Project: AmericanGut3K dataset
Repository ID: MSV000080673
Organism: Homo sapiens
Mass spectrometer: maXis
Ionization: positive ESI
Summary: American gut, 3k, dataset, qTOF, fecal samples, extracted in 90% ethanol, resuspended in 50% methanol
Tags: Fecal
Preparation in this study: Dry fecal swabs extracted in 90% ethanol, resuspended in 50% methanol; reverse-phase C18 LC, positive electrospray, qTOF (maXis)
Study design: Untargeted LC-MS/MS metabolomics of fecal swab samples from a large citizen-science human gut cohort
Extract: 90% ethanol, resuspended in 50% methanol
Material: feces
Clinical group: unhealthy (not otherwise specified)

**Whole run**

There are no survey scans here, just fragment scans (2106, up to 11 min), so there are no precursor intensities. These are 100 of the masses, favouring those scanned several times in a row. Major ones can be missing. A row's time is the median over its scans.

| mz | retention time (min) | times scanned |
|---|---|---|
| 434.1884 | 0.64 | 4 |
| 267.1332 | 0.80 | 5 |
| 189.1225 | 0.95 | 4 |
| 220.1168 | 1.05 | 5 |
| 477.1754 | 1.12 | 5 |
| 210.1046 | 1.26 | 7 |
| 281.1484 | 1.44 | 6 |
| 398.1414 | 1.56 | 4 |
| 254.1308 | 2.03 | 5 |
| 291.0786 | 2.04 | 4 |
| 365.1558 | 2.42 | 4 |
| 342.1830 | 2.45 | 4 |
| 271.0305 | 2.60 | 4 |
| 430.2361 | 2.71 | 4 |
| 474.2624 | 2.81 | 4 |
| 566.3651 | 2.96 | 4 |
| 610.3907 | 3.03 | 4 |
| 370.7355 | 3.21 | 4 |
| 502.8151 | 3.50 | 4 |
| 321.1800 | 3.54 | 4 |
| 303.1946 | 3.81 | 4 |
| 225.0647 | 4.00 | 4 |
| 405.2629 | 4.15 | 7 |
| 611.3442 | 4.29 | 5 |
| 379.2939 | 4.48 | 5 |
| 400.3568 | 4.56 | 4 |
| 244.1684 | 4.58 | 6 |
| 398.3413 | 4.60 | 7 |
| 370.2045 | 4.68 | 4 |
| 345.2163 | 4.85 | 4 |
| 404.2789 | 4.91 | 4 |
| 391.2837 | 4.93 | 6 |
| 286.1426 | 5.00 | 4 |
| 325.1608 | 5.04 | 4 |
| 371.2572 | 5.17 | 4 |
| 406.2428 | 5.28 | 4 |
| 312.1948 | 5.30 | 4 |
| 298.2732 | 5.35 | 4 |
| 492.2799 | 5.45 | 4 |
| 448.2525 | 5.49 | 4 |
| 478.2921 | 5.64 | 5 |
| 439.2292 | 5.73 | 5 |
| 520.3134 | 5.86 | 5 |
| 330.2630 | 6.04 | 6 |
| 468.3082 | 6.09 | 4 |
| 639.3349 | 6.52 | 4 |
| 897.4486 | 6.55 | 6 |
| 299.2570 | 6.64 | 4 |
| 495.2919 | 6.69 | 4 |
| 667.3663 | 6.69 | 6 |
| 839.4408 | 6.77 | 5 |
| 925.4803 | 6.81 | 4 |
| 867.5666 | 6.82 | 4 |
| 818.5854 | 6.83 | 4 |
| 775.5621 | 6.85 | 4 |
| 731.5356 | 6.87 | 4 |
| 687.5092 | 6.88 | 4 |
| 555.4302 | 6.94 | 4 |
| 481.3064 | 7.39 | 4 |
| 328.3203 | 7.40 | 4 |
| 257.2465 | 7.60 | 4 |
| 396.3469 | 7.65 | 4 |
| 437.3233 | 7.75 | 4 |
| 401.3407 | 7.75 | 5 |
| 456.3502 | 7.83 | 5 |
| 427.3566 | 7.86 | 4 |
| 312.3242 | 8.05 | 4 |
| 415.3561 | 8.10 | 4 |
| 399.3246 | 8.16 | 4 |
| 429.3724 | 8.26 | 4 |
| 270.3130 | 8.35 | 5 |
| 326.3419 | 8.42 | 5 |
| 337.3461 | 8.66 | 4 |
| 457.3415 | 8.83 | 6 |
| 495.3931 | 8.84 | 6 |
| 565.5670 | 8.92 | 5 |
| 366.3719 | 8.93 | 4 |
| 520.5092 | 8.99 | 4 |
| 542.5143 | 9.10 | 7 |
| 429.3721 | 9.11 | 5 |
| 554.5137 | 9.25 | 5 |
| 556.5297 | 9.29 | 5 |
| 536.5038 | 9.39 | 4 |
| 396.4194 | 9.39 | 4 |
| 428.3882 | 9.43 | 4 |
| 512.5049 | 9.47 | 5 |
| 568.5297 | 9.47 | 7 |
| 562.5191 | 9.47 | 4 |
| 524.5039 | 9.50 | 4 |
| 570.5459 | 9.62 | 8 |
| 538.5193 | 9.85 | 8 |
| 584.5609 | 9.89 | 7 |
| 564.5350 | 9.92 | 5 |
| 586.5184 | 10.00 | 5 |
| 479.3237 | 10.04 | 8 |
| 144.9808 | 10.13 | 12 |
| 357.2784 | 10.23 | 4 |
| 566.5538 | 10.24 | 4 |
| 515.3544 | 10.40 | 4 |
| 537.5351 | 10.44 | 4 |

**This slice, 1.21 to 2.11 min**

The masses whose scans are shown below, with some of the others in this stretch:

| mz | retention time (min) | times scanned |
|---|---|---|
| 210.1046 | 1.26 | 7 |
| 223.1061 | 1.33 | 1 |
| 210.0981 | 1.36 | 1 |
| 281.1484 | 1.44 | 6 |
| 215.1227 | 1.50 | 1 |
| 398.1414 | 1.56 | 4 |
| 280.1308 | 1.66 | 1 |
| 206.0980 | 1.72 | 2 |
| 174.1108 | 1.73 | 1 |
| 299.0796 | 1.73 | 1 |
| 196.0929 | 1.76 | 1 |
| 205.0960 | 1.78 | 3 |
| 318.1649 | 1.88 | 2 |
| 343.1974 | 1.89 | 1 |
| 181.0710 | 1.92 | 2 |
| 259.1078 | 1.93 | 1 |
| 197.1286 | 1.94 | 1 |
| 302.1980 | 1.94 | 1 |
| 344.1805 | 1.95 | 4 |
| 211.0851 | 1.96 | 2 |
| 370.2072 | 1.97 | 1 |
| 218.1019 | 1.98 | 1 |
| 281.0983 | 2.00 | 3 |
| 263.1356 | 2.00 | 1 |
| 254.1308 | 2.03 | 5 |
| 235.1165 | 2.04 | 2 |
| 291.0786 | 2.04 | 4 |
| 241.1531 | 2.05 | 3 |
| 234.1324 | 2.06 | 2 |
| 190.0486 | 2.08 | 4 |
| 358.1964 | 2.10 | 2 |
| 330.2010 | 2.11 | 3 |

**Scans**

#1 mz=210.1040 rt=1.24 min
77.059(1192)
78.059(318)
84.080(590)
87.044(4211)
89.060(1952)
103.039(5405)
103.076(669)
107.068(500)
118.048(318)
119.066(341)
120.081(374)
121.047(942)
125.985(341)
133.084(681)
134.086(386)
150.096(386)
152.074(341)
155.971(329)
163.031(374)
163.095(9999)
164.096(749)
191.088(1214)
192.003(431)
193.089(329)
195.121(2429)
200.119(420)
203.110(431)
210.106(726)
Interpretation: By mass alone: 84.080 C5H10N+.

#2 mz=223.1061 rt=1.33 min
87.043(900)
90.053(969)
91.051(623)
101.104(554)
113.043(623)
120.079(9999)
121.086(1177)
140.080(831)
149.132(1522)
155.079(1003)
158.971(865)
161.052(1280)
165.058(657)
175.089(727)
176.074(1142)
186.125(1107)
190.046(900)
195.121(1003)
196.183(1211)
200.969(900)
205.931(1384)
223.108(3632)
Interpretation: Ion formula probably C11H15N2O3+. A better scan would help confirm this.

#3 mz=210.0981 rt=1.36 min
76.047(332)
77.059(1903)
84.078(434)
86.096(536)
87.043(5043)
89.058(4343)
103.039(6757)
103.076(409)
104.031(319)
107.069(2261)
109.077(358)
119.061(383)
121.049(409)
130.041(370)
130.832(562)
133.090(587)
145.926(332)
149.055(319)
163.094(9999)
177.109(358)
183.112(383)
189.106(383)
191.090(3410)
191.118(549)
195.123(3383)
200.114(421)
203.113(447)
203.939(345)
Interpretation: Ion formula probably C7H16NO6+. A better scan would help confirm this. (p = 0.77).
Peak formulas, by exact mass:
  77.059 C3H9O2+
  87.043 C4H7O2+
  89.058 C4H9O2+
  103.039 C4H7O3+
  103.076 C5H11O2+
  107.069 C4H11O3+
  121.049 C4H9O4+

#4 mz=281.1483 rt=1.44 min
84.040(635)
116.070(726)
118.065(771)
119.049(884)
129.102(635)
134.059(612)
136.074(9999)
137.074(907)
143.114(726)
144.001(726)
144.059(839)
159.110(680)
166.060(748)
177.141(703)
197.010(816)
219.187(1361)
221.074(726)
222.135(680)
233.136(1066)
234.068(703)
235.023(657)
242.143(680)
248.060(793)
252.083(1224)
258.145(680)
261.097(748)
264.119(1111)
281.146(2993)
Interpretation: Ion C14H21N2O4+, likely [M+H]+ of C14H20N2O4; structure open. (p = 0.85). Likely class: Carboxylic acids and derivatives.
Peak formulas, by exact mass:
  116.070 C5H10NO2+
  118.065 C8H8N+
  119.049 C8H7O+
  129.102 C6H13N2O+
  134.059 C8H8NO+
  136.074 C8H10NO+
  264.119 C14H18NO4+
  281.146 C14H21N2O4+ (precursor)

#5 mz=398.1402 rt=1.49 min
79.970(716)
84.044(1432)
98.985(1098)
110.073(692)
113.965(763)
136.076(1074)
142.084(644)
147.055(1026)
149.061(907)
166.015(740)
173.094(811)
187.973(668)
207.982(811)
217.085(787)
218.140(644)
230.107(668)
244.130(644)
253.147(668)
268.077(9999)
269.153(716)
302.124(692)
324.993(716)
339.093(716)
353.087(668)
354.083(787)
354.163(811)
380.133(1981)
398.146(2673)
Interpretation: Tentative formulas, best first: C18H23F2N3O3P+ 0.63. If right, neutral C18H22F2N3O3P, [M+H]+. If C18H23F2N3O3P+: peaks explained: 339.093 C17H18F2O3P+, 253.147 C14H19F2N2+.

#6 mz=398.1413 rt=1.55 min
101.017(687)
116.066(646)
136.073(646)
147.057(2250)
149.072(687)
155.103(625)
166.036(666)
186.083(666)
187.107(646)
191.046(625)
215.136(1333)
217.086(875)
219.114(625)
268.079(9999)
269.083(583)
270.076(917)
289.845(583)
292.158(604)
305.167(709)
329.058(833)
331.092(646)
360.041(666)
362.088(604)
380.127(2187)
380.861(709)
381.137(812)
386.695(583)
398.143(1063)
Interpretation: Neutral losses: H2O to 380.127.

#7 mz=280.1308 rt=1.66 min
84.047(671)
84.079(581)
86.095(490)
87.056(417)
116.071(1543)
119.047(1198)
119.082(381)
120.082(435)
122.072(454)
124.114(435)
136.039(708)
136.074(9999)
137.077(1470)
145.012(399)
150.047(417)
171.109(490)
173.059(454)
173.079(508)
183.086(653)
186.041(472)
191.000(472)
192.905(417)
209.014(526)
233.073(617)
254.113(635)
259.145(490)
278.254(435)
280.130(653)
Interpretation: Tentative formulas, best first: C11H23NO5P+ 0.23. By mass alone: 116.071 C5H10NO2+, 84.079 C5H10N+.

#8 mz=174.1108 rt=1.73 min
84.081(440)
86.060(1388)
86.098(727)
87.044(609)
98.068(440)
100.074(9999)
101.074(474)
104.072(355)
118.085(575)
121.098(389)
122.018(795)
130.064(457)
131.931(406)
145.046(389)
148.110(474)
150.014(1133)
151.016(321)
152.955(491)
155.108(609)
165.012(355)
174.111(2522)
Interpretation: Ion C8H16NO3+, likely [M+H]+ of C8H15NO3; structure open. A better scan would help confirm this. (p = 0.76).
Peak formulas, by exact mass:
  84.081 C5H10N+
  86.060 C4H8NO+
  87.044 C4H7O2+
  100.074 C5H10NO+
  118.085 C5H12NO2+
  174.111 C8H16NO3+ (precursor)

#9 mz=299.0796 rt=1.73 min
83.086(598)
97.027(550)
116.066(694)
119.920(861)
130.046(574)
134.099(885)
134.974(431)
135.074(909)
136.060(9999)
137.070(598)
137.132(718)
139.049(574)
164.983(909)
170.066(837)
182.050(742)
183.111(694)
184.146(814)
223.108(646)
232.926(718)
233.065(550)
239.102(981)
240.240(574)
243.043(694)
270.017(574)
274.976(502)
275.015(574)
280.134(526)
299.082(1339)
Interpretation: Tentative formulas, best first: C11H15N4O4S+ 0.10.

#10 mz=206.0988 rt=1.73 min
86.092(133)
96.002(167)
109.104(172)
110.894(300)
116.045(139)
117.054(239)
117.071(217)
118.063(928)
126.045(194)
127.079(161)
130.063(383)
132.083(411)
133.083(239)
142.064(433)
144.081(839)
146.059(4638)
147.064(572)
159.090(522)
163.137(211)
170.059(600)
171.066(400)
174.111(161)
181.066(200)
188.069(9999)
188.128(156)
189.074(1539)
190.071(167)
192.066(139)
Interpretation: [M+H]+ of C11H12N2O2, probably Tryptophan, NC(Cc1c[nH]c2ccccc12)C(=O)O. (p = 0.76) Likely class: Indoles and derivatives. What was isolated is the M+1 isotope of that ion.

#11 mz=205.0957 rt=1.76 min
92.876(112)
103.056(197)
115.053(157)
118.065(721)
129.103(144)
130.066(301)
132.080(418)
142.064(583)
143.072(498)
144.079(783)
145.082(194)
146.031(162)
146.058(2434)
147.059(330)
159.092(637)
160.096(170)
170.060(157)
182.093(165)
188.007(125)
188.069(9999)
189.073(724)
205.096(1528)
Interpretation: [M+H]+ of Tryptophan (C11H12N2O2); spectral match. c1[nH]c2ccccc2c1CC(N)C(=O)O Ambiguous: O=C(O)CNCc1c[nH]c2ccccc12 fits too. Class: Organoheterocyclic compounds / Indoles and derivatives.
Peak formulas, by exact mass:
  115.053 C9H7+
  118.065 C8H8N+
  130.066 C9H8N+
  132.080 C9H10N+
  142.064 C10H8N+
  144.079 C10H10N+
  146.058 C9H8NO+
  159.092 C10H11N2+
  170.060 C11H8NO+
  188.069 C11H10NO2+
  205.096 C11H13N2O2+ (precursor)

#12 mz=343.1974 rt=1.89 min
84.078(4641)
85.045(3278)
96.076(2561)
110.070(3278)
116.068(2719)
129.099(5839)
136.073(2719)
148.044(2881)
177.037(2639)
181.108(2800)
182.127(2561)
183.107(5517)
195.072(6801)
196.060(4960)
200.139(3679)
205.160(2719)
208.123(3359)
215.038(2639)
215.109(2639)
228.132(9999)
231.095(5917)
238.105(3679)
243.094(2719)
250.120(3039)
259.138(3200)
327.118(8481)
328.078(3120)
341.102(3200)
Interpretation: Ion formula probably C20H27N2O3+. A better scan would help confirm this. Some main peaks are unassigned, so the spectrum may be mixed.

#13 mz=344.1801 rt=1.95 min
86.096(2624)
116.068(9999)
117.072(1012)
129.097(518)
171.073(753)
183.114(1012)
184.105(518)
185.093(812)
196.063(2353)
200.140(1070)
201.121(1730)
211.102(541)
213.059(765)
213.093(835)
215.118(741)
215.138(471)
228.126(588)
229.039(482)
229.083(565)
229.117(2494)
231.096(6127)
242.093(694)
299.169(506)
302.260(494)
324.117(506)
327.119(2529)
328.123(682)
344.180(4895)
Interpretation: Ion formula probably C15H26N3O6+. (p = 0.61).
Peak formulas, by exact mass:
  86.096 C5H12N+
  201.121 C9H17N2O3+
  215.118 C13H15N2O+
  215.138 C10H19N2O3+
  229.083 C14H13O3+
  229.117 C10H17N2O4+
  231.096 C9H15N2O5+
  344.180 C15H26N3O6+ (precursor)
Possible structures for C15H25N3O6 [M+H]+ (probability):
  Ile-Asp-Pro, CCC(C)C(N)C(=O)NC(CC(=O)O)C(=O)N1CCCC1C(=O)O: 21%
  Leu-Asp-Pro, CC(C)CC(N)C(=O)NC(CC(=O)O)C(=O)N1CCCC1C(=O)O: 12%
  Asp-Ile-Pro, CCC(C)C(NC(=O)C(N)CC(=O)O)C(=O)N1CCCC1C(=O)O: 11%
  Asp-Leu-Pro, CC(C)CC(NC(=O)C(N)CC(=O)O)C(=O)N1CCCC1C(=O)O: 4%
  other: 52%

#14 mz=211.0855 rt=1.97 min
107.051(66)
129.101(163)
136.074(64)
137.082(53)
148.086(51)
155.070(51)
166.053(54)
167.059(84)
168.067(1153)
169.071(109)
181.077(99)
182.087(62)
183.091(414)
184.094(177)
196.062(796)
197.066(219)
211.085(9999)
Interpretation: Level 2: Pyocyanin | C13H10N2O | [M+H]+ | n1(C)c2cccc(=O)c-2nc2ccccc21. Compound class: Organoheterocyclic compounds > Diazanaphthalenes.
Peak formulas, by exact mass:
  167.059 C11H7N2+
  183.091 C12H11N2+
  211.085 C13H11N2O+ (precursor)

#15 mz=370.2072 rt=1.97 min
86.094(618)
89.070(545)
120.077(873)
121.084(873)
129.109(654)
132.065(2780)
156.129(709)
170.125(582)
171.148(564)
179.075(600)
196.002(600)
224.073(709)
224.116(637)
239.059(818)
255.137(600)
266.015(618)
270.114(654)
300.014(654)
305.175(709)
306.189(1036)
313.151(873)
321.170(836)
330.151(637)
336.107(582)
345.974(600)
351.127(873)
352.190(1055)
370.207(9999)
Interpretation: Neutral losses: CH2O2 + H2O to 306.189. By mass alone: 132.065 C5H10NO3+, 121.084 C5H13O3+, 89.070 C3H9N2O+.

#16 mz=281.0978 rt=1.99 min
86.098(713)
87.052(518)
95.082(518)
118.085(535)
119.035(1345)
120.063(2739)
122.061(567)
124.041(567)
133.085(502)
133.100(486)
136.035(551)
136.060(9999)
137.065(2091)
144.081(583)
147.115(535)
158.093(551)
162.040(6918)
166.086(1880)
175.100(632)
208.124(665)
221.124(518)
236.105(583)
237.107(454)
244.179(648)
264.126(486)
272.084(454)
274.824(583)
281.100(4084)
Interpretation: Ion C10H13N6O4+, likely [M+H]+ of C10H12N6O4; structure open. (p = 0.97).
Peak formulas, by exact mass:
  119.035 C5H3N4+
  162.040 C6H4N5O+
  237.107 C9H13N6O2+
  281.100 C10H13N6O4+ (precursor)
Possible structures for C10H12N6O4 [M+H]+ (probability):
  3-hydroxy-2-(7H-purin-6-ylcarbamoylamino)butanoic acid, CC(O)C(NC(=O)Nc1ncnc2nc[nH]c12)C(=O)O: 31%
  CC(O)C(NC(=O)Nc1ncnc2[nH]ncc12)C(=O)O: 3%
  other: 66%

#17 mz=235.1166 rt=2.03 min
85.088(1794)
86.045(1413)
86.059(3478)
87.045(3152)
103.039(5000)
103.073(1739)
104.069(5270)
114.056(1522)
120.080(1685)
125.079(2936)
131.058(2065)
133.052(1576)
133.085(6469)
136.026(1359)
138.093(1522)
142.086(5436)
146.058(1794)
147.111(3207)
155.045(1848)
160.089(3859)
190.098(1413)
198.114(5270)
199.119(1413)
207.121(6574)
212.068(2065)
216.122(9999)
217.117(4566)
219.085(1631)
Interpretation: Neutral losses: CO to 207.121, C5H8O4 to 103.073. By mass alone: 120.080 C8H10N+, 114.056 C5H8NO2+, 104.069 C4H10NO2+, 87.045 C4H7O2+, 86.059 C4H8NO+. Commonly read as 120.080 (phenylalanine immonium), though other structures fit.

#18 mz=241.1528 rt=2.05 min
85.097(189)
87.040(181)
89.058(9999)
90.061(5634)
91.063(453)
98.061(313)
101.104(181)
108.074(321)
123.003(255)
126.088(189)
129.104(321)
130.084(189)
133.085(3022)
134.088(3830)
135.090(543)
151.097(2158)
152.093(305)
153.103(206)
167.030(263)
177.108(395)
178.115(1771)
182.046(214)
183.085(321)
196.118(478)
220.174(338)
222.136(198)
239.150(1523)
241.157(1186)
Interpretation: Ion formula probably C12H21N2O3+. A better scan would help confirm this. (p = 0.62)

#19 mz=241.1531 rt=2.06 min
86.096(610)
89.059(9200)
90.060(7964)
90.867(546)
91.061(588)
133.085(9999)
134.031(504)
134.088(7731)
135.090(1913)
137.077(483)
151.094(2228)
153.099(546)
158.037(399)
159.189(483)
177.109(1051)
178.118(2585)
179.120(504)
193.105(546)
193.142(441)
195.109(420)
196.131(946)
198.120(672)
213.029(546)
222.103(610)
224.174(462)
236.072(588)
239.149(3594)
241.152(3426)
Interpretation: Ion formula probably C12H21N2O3+. A better scan would help confirm this.

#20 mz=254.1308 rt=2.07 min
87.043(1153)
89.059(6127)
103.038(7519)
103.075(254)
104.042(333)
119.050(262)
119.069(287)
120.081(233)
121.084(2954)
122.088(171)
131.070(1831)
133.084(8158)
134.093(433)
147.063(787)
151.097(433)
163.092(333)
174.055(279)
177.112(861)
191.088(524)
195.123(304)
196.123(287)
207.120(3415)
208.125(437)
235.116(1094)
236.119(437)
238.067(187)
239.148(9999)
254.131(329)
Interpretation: By mass alone: 121.084 C5H13O3+.

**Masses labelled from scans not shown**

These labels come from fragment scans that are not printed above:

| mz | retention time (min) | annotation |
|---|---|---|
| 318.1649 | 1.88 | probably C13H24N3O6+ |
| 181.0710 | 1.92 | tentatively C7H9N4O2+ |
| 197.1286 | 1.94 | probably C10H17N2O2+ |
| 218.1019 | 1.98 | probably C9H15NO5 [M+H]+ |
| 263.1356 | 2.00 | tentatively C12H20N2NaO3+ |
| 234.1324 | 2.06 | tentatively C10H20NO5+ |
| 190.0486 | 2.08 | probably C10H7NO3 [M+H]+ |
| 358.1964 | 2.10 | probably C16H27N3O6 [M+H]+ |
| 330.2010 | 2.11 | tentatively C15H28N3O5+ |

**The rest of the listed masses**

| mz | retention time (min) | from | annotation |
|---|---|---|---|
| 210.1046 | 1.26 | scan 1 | unlabelled |
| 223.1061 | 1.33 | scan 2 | tentatively C11H15N2O3+ |
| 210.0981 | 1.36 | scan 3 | tentatively C7H16NO6+ |
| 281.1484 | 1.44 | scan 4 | probably C14H20N2O4 [M+H]+ |
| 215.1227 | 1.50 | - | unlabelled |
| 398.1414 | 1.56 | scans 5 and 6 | unlabelled |
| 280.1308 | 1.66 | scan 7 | unlabelled |
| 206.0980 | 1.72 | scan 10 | perhaps an isotope peak of C11H13N2O2+ |
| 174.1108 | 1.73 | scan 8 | probably C8H15NO3 [M+H]+ |
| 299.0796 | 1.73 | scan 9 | unlabelled |
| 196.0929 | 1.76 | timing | probably [M+Na]+ of the molecule that gives 174.1108 (C8H15NO3) |
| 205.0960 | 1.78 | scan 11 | putatively Tryptophan or an isomer, C11H12N2O2 [M+H]+ |
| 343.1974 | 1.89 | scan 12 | tentatively C20H27N2O3+ (the spectrum may be mixed) |
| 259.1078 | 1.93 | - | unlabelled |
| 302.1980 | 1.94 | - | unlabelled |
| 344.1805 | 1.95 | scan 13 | tentatively C15H26N3O6+ |
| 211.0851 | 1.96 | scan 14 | putatively Pyocyanin, C13H10N2O [M+H]+ |
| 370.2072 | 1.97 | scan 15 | unlabelled |
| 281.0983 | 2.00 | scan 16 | probably C10H12N6O4 [M+H]+ |
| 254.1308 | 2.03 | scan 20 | unlabelled |
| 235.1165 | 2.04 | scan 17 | unlabelled |
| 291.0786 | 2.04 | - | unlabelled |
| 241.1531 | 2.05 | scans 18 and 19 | tentatively C12H21N2O3+ |

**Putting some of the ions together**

- At 1.73 min, 2 masses probably come from one molecule, C8H15NO3: 174.1108 [M+H]+ and 196.0929 [M+Na]+.